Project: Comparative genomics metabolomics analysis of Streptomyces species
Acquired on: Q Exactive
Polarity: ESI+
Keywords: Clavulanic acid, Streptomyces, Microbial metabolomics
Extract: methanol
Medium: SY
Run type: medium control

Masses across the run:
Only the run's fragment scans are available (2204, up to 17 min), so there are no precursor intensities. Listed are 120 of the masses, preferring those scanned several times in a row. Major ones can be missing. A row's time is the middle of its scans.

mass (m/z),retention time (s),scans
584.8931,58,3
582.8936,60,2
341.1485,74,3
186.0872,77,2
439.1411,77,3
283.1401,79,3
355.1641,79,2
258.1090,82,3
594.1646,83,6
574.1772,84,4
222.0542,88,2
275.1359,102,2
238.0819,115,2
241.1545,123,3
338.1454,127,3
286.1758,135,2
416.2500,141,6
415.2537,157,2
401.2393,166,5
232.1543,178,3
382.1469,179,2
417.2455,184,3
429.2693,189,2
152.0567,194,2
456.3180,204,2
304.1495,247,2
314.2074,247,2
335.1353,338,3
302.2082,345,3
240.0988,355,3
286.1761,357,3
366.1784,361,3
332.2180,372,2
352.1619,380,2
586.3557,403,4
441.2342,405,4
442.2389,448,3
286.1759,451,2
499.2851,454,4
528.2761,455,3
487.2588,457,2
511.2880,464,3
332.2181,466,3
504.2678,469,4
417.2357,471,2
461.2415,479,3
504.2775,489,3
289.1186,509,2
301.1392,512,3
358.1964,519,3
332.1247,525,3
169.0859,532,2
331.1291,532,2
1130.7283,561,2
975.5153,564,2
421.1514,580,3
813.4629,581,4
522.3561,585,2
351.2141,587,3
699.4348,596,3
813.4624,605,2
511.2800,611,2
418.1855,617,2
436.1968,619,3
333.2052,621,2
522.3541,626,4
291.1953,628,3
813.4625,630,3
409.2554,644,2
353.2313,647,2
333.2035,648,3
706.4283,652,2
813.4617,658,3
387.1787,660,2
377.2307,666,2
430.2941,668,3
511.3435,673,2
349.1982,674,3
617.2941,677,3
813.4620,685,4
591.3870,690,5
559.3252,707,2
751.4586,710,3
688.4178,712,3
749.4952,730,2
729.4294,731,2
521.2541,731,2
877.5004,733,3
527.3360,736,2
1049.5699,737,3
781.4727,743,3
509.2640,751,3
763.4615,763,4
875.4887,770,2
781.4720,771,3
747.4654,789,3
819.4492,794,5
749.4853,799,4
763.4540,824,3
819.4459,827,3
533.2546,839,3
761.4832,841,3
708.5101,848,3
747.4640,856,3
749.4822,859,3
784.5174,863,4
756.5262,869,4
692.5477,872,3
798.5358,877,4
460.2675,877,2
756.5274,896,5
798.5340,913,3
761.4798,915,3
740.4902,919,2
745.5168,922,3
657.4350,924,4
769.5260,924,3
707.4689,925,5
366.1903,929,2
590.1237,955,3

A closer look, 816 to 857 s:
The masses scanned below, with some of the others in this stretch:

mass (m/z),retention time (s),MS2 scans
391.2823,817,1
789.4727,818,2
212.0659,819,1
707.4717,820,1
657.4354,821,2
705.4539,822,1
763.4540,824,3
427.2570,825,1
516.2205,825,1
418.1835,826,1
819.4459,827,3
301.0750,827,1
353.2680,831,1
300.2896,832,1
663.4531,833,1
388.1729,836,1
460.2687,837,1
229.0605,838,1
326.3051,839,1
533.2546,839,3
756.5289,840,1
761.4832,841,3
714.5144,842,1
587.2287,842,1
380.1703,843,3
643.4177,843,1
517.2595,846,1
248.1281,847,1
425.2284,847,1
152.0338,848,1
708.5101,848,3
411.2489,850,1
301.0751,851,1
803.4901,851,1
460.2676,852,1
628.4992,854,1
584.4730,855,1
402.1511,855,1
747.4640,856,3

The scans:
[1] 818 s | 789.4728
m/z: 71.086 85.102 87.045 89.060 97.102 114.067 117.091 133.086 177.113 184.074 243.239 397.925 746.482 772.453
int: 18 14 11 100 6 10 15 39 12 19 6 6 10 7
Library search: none. No confident formula. Low-mass fragments fit 133.086 C6H13O3+, 117.091 C6H13O2+, 97.102 C7H13+, 89.060 C4H9O2+, 87.045 C4H7O2+, 85.102 C6H13+, 71.086 C5H11+.

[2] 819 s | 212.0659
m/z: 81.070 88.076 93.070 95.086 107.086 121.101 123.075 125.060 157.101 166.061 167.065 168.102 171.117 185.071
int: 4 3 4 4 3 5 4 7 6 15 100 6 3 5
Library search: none. No confident formula. Mass differences fit CH2O2 to 166.061.

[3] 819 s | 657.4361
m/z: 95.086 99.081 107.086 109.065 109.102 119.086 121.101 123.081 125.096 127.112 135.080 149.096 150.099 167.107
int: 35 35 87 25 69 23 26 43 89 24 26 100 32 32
[M+H]+ of C39H60O8; a weak lead is C=CC=CCCC1OC2CCC3(C)OC4C(O)CC5(C)OC(CCC=C(C)C(C)=CC=O)C(C)CC5OC4CC3OC2CCC1(C)O or something close to it.
Annotated peaks: 95.086 = C7H11+; 99.081 = C6H11O+; 107.086 = C8H11+; 109.065 = C7H9O+; 109.102 = C8H13+; 119.086 = C9H11+; 121.101 = C9H13+; 123.081 = C8H11O+; 125.096 = C8H13O+; 127.112 = C8H15O+; 135.080 = C9H11O+; 149.096 = C10H13O+; 167.107 = C10H15O2+
Structure candidates for C39H60O8 [M+H]+, most likely first: C=CC=CCCC1OC2CCC3(C)OC4C(O)CC5(C)OC(CCC=C(C)C(C)=CC=O)C(C)CC5OC4CC3OC2CCC1(C)O: 0.17; C=CC=CCCC1CC(C)(O)CC2OC3CC4OC5CC(C)C(CCC=C(C)C(C)=CC=O)OC5(C)CC(O)C4OC3(C)CCC2O1: 0.10; something else: 0.73

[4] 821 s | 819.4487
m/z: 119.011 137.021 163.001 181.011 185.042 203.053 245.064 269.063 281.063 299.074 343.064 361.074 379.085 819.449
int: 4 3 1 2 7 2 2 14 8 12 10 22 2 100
Ion C42H68NaO14+, likely [M+Na]+ of C42H68O14; structure open. Class: Prenol lipids.
Annotated peaks: 119.011 = C5H4NaO2+; 137.021 = C5H6NaO3+; 163.001 = C6H4NaO4+; 181.011 = C6H6NaO5+; 185.042 = C6H10NaO5+; 203.053 = C6H12NaO6+; 245.064 = C8H14NaO7+; 269.063 = C10H14NaO7+; 281.063 = C11H14NaO7+; 299.074 = C11H16NaO8+; 343.064 = C12H16NaO10+; 361.074 = C12H18NaO11+; 379.085 = C12H20NaO12+; 819.449 = precursor
Structure candidates for C42H68O14 [M+Na]+, most likely first: Soyasaponin III, CC1(C)CC(O)C2(C)CCC3(C)C(=CCC4C5(C)CCC(OC6OC(C(=O)O)C(O)C(O)C6OC6OC(CO)C(O)C(O)C6O)C(C)(CO)C5CCC43C)C2C1: 0.47; CC1(C)CCC2(CO)C(O)CC3(C)C(=CCC4C5(C)CCC(OC6OC(C(=O)O)C(O)C(O)C6OC6OC(CO)C(O)C(O)C6O)C(C)(C)C5CCC43C)C2C1: 0.05; CC1(C)CCC2(C(=O)O)CCC3(C)C(CCC4C5(C)CCCC(C)(OC6OC(C(=O)O)C(O)C(O)C6OC6OC(CO)C(O)C(O)C6O)C5CCC43C)C2(C)C1: 0.04; something else: 0.44

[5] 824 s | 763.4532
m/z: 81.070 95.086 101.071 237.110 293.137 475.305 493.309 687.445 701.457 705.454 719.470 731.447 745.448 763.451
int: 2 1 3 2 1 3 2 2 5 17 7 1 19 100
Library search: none. No confident formula. Low-mass fragments fit 101.071 C4H9N2O+, 95.086 C7H11+, 81.070 C6H9+.

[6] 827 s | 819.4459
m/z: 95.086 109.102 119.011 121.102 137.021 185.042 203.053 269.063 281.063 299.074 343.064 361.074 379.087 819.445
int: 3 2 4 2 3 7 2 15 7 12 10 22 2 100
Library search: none. No confident formula. Low-mass fragments fit 121.102 C9H13+, 109.102 C8H13+, 95.086 C7H11+.

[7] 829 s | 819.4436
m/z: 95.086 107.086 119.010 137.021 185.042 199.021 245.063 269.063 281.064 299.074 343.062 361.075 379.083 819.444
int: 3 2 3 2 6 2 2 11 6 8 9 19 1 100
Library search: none. No confident formula. Low-mass fragments fit 107.086 C8H11+, 95.086 C7H11+.

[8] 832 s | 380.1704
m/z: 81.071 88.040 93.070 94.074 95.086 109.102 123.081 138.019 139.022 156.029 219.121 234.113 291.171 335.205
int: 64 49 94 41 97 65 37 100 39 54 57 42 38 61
Ion C19H26NO7+, likely [M+H]+ of C19H25NO7; structure open. A better scan would help confirm this.
Annotated peaks: 81.071 = C6H9+; 88.040 = C3H6NO2+; 93.070 = C7H9+; 95.086 = C7H11+; 109.102 = C8H13+; 123.081 = C8H11O+; 138.019 = C6H4NO3+; 156.029 = C6H6NO4+; 234.113 = C13H16NO3+

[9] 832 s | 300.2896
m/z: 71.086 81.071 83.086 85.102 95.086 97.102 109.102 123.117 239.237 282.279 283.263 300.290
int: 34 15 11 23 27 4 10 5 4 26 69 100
Likely Palmitoylethanolamide, CCCCCCCCCCCCCCCC(=O)NCCO or a close isomer (C18H37NO2, [M+H]+). Class: Organonitrogen compounds.
Annotated peaks: 71.086 = C5H11+; 81.071 = C6H9+; 83.086 = C6H11+; 85.102 = C6H13+; 95.086 = C7H11+; 97.102 = C7H13+; 109.102 = C8H13+; 123.117 = C9H15+; 239.237 = C16H31O+; 282.279 = C18H36NO+; 283.263 = C18H35O2+; 300.290 = precursor

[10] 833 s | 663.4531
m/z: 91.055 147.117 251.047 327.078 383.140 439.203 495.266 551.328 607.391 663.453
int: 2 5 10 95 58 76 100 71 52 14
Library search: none. Ranked ion formulas (unconfirmed): C42H64O4P+, score 0.62; C44H59N2O3+, score 0.10. Top candidate: [M+H]+ of C42H63O4P. If C42H64O4P+: fragment formulas: 607.391 C38H56O4P+, 551.328 C34H48O4P+, 495.266 C30H40O4P+, 439.203 C26H32O4P+, 383.140 C22H24O4P+, 327.078 C18H16O4P+, 251.047 C12H12O4P+, 147.117 C11H15+. Mass differences fit C4H8 to 607.391.

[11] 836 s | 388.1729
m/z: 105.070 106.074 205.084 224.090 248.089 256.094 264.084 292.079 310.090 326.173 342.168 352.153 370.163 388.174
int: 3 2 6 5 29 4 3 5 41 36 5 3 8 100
Ion C19H27NNaO6+, likely [M+Na]+ of C19H27NO6; structure open.
Annotated peaks: 105.070 = C8H9+; 205.084 = C10H14NaO3+; 224.090 = C9H15NNaO4+; 248.089 = C11H15NNaO4+; 256.094 = C13H15NNaO3+; 264.084 = C11H15NNaO5+; 292.079 = C12H15NNaO6+; 326.173 = C18H25NNaO3+; 342.168 = C18H25NNaO4+; 370.163 = C19H25NNaO5+; 388.174 = precursor
Structure candidates for C19H27NO6 [M+Na]+, most likely first: Harzianic acid, CCCC=CC=CC(O)=C1C(=O)C(CC(O)(C(=O)O)C(C)C)N(C)C1=O: 0.44; CCCC=CC=CC(O)=C1C(=O)NC(CC(O)(C(=O)O)C(C)CC)C1=O (in silico): 0.03; something else: 0.53

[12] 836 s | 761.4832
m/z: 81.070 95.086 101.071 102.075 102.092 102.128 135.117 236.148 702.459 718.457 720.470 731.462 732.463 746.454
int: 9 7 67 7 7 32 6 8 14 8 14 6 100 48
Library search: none. No confident formula. Low-mass fragments fit 135.117 C10H15+, 102.128 C6H16N+, 102.092 C5H12NO+, 101.071 C4H9N2O+, 95.086 C7H11+, 81.070 C6H9+.

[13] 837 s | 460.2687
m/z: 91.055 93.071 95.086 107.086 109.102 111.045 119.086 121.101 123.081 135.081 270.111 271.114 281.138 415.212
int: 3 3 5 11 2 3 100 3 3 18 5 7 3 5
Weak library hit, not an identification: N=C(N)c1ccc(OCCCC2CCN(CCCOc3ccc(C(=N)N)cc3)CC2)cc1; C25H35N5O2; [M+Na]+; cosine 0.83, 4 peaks. No confident formula. Low-mass fragments fit 135.081 C9H11O+, 119.086 C9H11+, 107.086 C8H11+.

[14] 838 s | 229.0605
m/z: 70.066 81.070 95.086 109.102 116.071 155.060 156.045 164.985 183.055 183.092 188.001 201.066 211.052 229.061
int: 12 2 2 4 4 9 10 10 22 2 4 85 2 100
Ion C12H9N2O3+, likely [M+H]+ of C12H8N2O3; structure open.
Annotated peaks: 155.060 = C10H7N2+; 156.045 = C10H6NO+; 183.055 = C11H7N2O+; 201.066 = C11H9N2O2+; 229.061 = precursor
Structure candidates for C12H8N2O3 [M+H]+, most likely first: 1-hydroxy-9H-pyrido[3,4-b]indole-3-carboxylic acid, O=C(O)c1cc2c([nH]c3ccccc32)c(O)n1: 0.15; 4-oxo-1,5-dihydropyrido[3,2-b]indole-2-carboxylic acid, O=C(O)c1cc(=O)c2[nH]c3ccccc3c2[nH]1: 0.03; something else: 0.82

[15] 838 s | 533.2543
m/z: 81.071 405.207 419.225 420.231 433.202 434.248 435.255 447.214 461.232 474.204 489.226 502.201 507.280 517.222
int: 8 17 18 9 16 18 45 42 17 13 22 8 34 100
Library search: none. No confident formula. Low-mass fragments fit 81.071 C6H9+.

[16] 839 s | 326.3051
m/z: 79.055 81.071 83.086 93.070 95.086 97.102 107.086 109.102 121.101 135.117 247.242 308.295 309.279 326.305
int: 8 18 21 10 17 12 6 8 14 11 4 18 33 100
A weak lead: NAE 18:1, C20H39NO2, [M+H]+.
Annotated peaks: 79.055 = C6H7+; 81.071 = C6H9+; 83.086 = C6H11+; 93.070 = C7H9+; 95.086 = C7H11+; 97.102 = C7H13+; 107.086 = C8H11+; 109.102 = C8H13+; 121.101 = C9H13+; 135.117 = C10H15+; 247.242 = C18H31+; 308.295 = C20H38NO+; 309.279 = C20H37O2+; 326.305 = precursor

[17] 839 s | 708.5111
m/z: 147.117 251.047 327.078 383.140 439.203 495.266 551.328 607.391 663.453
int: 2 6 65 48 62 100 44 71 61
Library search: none. Ranked ion formulas (unconfirmed): C44H71NO4P+, score 0.12. Mass differences fit C2H7N to 663.453.

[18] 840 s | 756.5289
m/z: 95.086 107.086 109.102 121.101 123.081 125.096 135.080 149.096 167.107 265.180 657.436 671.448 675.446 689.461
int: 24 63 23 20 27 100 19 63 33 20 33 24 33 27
[M+NH4]+ of C41H70O11; a weak lead is COCC1(O)OC(C2CC(C)C(C3(C)CCC(C4(C)CC(C)C5(OC(CC6CCC(C)C(C(C)C(=O)O)O6)CC(OC)C5C)O4)O3)O2)C(C)CC1C or something close to it.
Annotated peaks: 95.086 = C7H11+; 107.086 = C8H11+; 109.102 = C8H13+; 121.101 = C9H13+; 123.081 = C8H11O+; 125.096 = C8H13O+; 135.080 = C9H11O+; 149.096 = C10H13O+; 167.107 = C10H15O2+; 265.180 = C16H25O3+; 657.436 = C39H61O8+; 675.446 = C39H63O9+

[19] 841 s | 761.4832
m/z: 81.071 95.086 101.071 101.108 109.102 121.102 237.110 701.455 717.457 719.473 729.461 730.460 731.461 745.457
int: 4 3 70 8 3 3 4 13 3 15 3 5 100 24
Elutes with scan 18, and together they fit one molecule, C41H70O11, as [M+NH4]+ there and [M+Na]+ here. The ion is then C41H70NaO11+.

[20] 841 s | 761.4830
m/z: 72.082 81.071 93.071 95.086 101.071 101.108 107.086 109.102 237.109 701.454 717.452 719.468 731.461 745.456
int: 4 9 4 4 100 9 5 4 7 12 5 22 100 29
Comes out with scan 18, and the two masses fit one molecule, C41H70O11, as [M+NH4]+ there and [M+Na]+ here. So this ion is probably C41H70NaO11+.

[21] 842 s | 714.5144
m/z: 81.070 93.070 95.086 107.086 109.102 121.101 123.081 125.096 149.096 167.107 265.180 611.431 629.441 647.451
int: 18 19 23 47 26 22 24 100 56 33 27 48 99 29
Ion C39H72NO10+, likely [M+NH4]+ of C39H68O10; structure open.
Annotated peaks: 81.070 = C6H9+; 93.070 = C7H9+; 95.086 = C7H11+; 107.086 = C8H11+; 109.102 = C8H13+; 121.101 = C9H13+; 123.081 = C8H11O+; 125.096 = C8H13O+; 149.096 = C10H13O+; 167.107 = C10H15O2+; 265.180 = C16H25O3+; 611.431 = C38H59O6+; 629.441 = C38H61O7+; 647.451 = C38H63O8+

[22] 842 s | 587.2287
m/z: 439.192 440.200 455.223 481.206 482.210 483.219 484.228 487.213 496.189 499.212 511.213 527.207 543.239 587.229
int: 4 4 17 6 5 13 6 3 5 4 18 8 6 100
Ion C35H31N4O5+, likely [M+H]+ of C35H30N4O5; structure open. Class: Tetrapyrroles and derivatives.
Annotated peaks: 481.206 = C34H27NO2+•; 484.228 = C34H30NO2+; 487.213 = C31H27N4O2+; 496.189 = C29H26N3O5+; 499.212 = C32H27N4O2+; 511.213 = C33H27N4O2+; 527.207 = C33H27N4O3+; 543.239 = C34H31N4O3+; 587.229 = precursor

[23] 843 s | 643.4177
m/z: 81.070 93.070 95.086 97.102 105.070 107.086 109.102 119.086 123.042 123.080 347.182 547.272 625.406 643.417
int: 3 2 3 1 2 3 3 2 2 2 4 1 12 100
Best ion formula, uncertain: C36H60NaO8+.
Annotated peaks: 81.070 = C6H9+; 93.070 = C7H9+; 95.086 = C7H11+; 97.102 = C7H13+; 105.070 = C8H9+; 107.086 = C8H11+; 109.102 = C8H13+; 119.086 = C9H11+; 123.042 = C5H8NaO2+; 123.080 = C8H11O+; 643.417 = precursor

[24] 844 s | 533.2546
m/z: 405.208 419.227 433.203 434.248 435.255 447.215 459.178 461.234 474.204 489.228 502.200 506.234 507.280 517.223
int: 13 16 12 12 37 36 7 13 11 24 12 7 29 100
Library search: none. Ranked ion formulas (unconfirmed): C27H42NaO7S+, score 0.19.

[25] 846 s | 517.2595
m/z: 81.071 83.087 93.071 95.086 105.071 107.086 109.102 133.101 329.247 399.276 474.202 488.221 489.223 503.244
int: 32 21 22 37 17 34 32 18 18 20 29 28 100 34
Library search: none. No confident formula. Low-mass fragments fit 133.101 C10H13+.

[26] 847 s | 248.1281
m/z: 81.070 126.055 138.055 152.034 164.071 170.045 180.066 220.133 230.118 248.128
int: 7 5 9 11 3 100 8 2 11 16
Ion formula C14H18NO3+; adduct and structure open. Much of the strong signal is not assigned to this ion.

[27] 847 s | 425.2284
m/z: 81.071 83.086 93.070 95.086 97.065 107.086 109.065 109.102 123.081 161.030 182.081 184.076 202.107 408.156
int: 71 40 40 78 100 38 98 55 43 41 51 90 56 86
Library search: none. Ranked ion formulas (unconfirmed): C21H33N2O7+, score 0.31. Low-mass fragments fit 123.081 C8H11O+, 109.102 C8H13+, 109.065 C7H9O+, 107.086 C8H11+, 97.065 C6H9O+, 95.086 C7H11+, 93.070 C7H9+, 83.086 C6H11+, 81.071 C6H9+.

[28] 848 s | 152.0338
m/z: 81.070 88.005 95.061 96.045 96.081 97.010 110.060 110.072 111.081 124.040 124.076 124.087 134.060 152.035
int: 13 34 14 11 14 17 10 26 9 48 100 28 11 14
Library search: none. No confident formula. Mass differences fit CO to 124.040. Low-mass fragments fit 124.040 C6H6NO2+, 96.045 C5H6NO+.

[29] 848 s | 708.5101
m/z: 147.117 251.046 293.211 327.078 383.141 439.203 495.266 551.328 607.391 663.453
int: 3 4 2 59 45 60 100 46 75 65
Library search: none. Ranked ion formulas (unconfirmed): C46H66N3O3+, score 0.16. Mass differences fit C2H7N to 663.453.

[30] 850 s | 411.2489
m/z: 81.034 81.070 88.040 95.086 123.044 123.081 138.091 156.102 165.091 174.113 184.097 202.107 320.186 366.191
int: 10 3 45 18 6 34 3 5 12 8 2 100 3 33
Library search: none. Ranked ion formulas (unconfirmed): C21H35N2O6+, score 0.83. If C21H35N2O6+: fragment formulas: 366.191 C19H28NO6+, 202.107 C9H16NO4+, 174.113 C8H16NO3+, 165.091 C10H13O2+, 156.102 C8H14NO2+, 123.081 C8H11O+, 123.044 C7H7O2+, 95.086 C7H11+, 88.040 C3H6NO2+, 81.034 C5H5O+. Mass differences fit C2H7N to 366.191.

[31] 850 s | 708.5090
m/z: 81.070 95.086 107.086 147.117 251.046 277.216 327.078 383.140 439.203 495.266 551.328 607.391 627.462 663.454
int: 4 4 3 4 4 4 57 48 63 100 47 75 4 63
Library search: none. Ranked ion formulas (unconfirmed): C37H76NO7P2+, score 0.57. Top candidate: [M+H]+ of C37H75NO7P2. If C37H76NO7P2+: fragments: 663.454 C35H69O7P2+, 607.391 C31H61O7P2+, 551.328 C27H53O7P2+, 495.266 C23H45O7P2+, 439.203 C19H37O7P2+. Mass differences fit C2H7N to 663.454.

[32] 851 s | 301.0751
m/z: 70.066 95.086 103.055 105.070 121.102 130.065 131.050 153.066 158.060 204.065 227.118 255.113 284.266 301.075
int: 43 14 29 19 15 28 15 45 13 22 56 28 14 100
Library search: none. No confident formula. Low-mass fragments fit 130.065 C9H8N+, 121.102 C9H13+, 105.070 C8H9+, 103.055 C8H7+, 95.086 C7H11+, 70.066 C4H8N+.

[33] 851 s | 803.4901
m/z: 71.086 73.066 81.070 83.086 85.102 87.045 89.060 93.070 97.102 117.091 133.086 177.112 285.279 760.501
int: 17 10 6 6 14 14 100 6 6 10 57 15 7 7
Ion C43H72NaO12+, likely [M+Na]+ of C43H72O12; structure open. Another ion of the same compound would help confirm this.
Annotated peaks: 71.086 = C5H11+; 73.066 = C4H9O+; 81.070 = C6H9+; 83.086 = C6H11+; 85.102 = C6H13+; 87.045 = C4H7O2+; 93.070 = C7H9+; 97.102 = C7H13+; 117.091 = C6H13O2+; 285.279 = C18H37O2+

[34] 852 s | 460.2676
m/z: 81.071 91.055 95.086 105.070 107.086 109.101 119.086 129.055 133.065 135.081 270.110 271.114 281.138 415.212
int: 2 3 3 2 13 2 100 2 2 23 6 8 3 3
Ion C25H35N5NaO2+, likely [M+Na]+ of C25H35N5O2; structure open. A better scan would help confirm this.
Annotated peaks: 107.086 = C8H11+; 119.086 = C9H11+; 135.081 = C9H11O+
Structure candidates for C25H35N5O2 [M+Na]+, most likely first: N=C(N)c1ccc(OCCCC2CCN(CCCOc3ccc(C(=N)N)cc3)CC2)cc1: 0.12; something else: 0.88

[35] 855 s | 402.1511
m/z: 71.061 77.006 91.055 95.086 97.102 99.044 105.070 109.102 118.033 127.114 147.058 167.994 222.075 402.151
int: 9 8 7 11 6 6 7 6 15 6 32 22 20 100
Best ion formula, uncertain: C19H25NNaO7+. Another ion of the same compound would help confirm this.

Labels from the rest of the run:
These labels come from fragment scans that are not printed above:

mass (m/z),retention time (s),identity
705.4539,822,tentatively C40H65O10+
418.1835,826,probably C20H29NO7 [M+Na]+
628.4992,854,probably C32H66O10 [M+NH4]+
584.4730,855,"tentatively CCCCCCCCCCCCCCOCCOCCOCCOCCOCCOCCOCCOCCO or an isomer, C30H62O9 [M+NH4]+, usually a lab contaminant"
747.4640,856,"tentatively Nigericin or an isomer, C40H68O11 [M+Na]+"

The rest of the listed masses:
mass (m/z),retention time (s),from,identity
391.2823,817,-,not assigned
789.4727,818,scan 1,not assigned
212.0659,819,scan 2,not assigned
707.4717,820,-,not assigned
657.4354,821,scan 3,"tentatively C=CC=CCCC1OC2CCC3(C)OC4C(O)CC5(C)OC(CCC=C(C)C(C)=CC=O)C(C)CC5OC4CC3OC2CCC1(C)O or an isomer, C39H60O8 [M+H]+"
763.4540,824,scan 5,not assigned
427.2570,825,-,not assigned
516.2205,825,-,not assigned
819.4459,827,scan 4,probably C42H68O14 [M+Na]+
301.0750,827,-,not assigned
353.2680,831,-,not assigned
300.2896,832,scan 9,"likely Palmitoylethanolamide or an isomer, C18H37NO2 [M+H]+"
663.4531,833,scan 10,not assigned
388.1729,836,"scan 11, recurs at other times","probably C19H27NO6 [M+Na]+ (perhaps background, or a peak's tail)"
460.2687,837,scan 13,not assigned
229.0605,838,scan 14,probably C12H8N2O3 [M+H]+
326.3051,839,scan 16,"tentatively NAE 18:1, C20H39NO2 [M+H]+"
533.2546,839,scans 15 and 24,not assigned
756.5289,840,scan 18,"tentatively COCC1(O)OC(C2CC(C)C(C3(C)CCC(C4(C)CC(C)C5(OC(CC6CCC(C)C(C(C)C(=O)O)O6)CC(OC)C5C)O4)O3)O2)C(C)CC1C or an isomer, C41H70O11 [M+NH4]+"
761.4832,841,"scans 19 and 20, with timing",probably [M+Na]+ of the molecule that gives 756.5289 (C41H70O11)
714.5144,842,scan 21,probably C39H68O10 [M+NH4]+
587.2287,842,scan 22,probably C35H30N4O5 [M+H]+
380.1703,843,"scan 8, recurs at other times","probably C19H25NO7 [M+H]+ (perhaps background, or a peak's tail)"
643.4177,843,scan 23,tentatively C36H60NaO8+
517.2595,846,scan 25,not assigned
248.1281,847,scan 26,probably C14H18NO3+ (the spectrum may be mixed)
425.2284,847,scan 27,not assigned
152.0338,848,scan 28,not assigned
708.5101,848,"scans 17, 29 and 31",not assigned
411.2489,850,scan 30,not assigned
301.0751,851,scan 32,not assigned
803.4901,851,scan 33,probably C43H72O12 [M+Na]+
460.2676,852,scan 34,probably C25H35N5O2 [M+Na]+
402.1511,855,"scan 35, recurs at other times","tentatively C19H25NNaO7+ (perhaps background, or a peak's tail)"

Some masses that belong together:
- At 840 s, 2 masses probably come from one molecule, tentatively COCC1(O)OC(C2CC(C)C(C3(C)CCC(C4(C)CC(C)C5(OC(CC6CCC(C)C(C(C)C(=O)O)O6)CC(OC)C5C)O4)O3)O2)C(C)CC1C or an isomer (C41H70O11): 756.5289 [M+NH4]+ and 761.4832 [M+Na]+.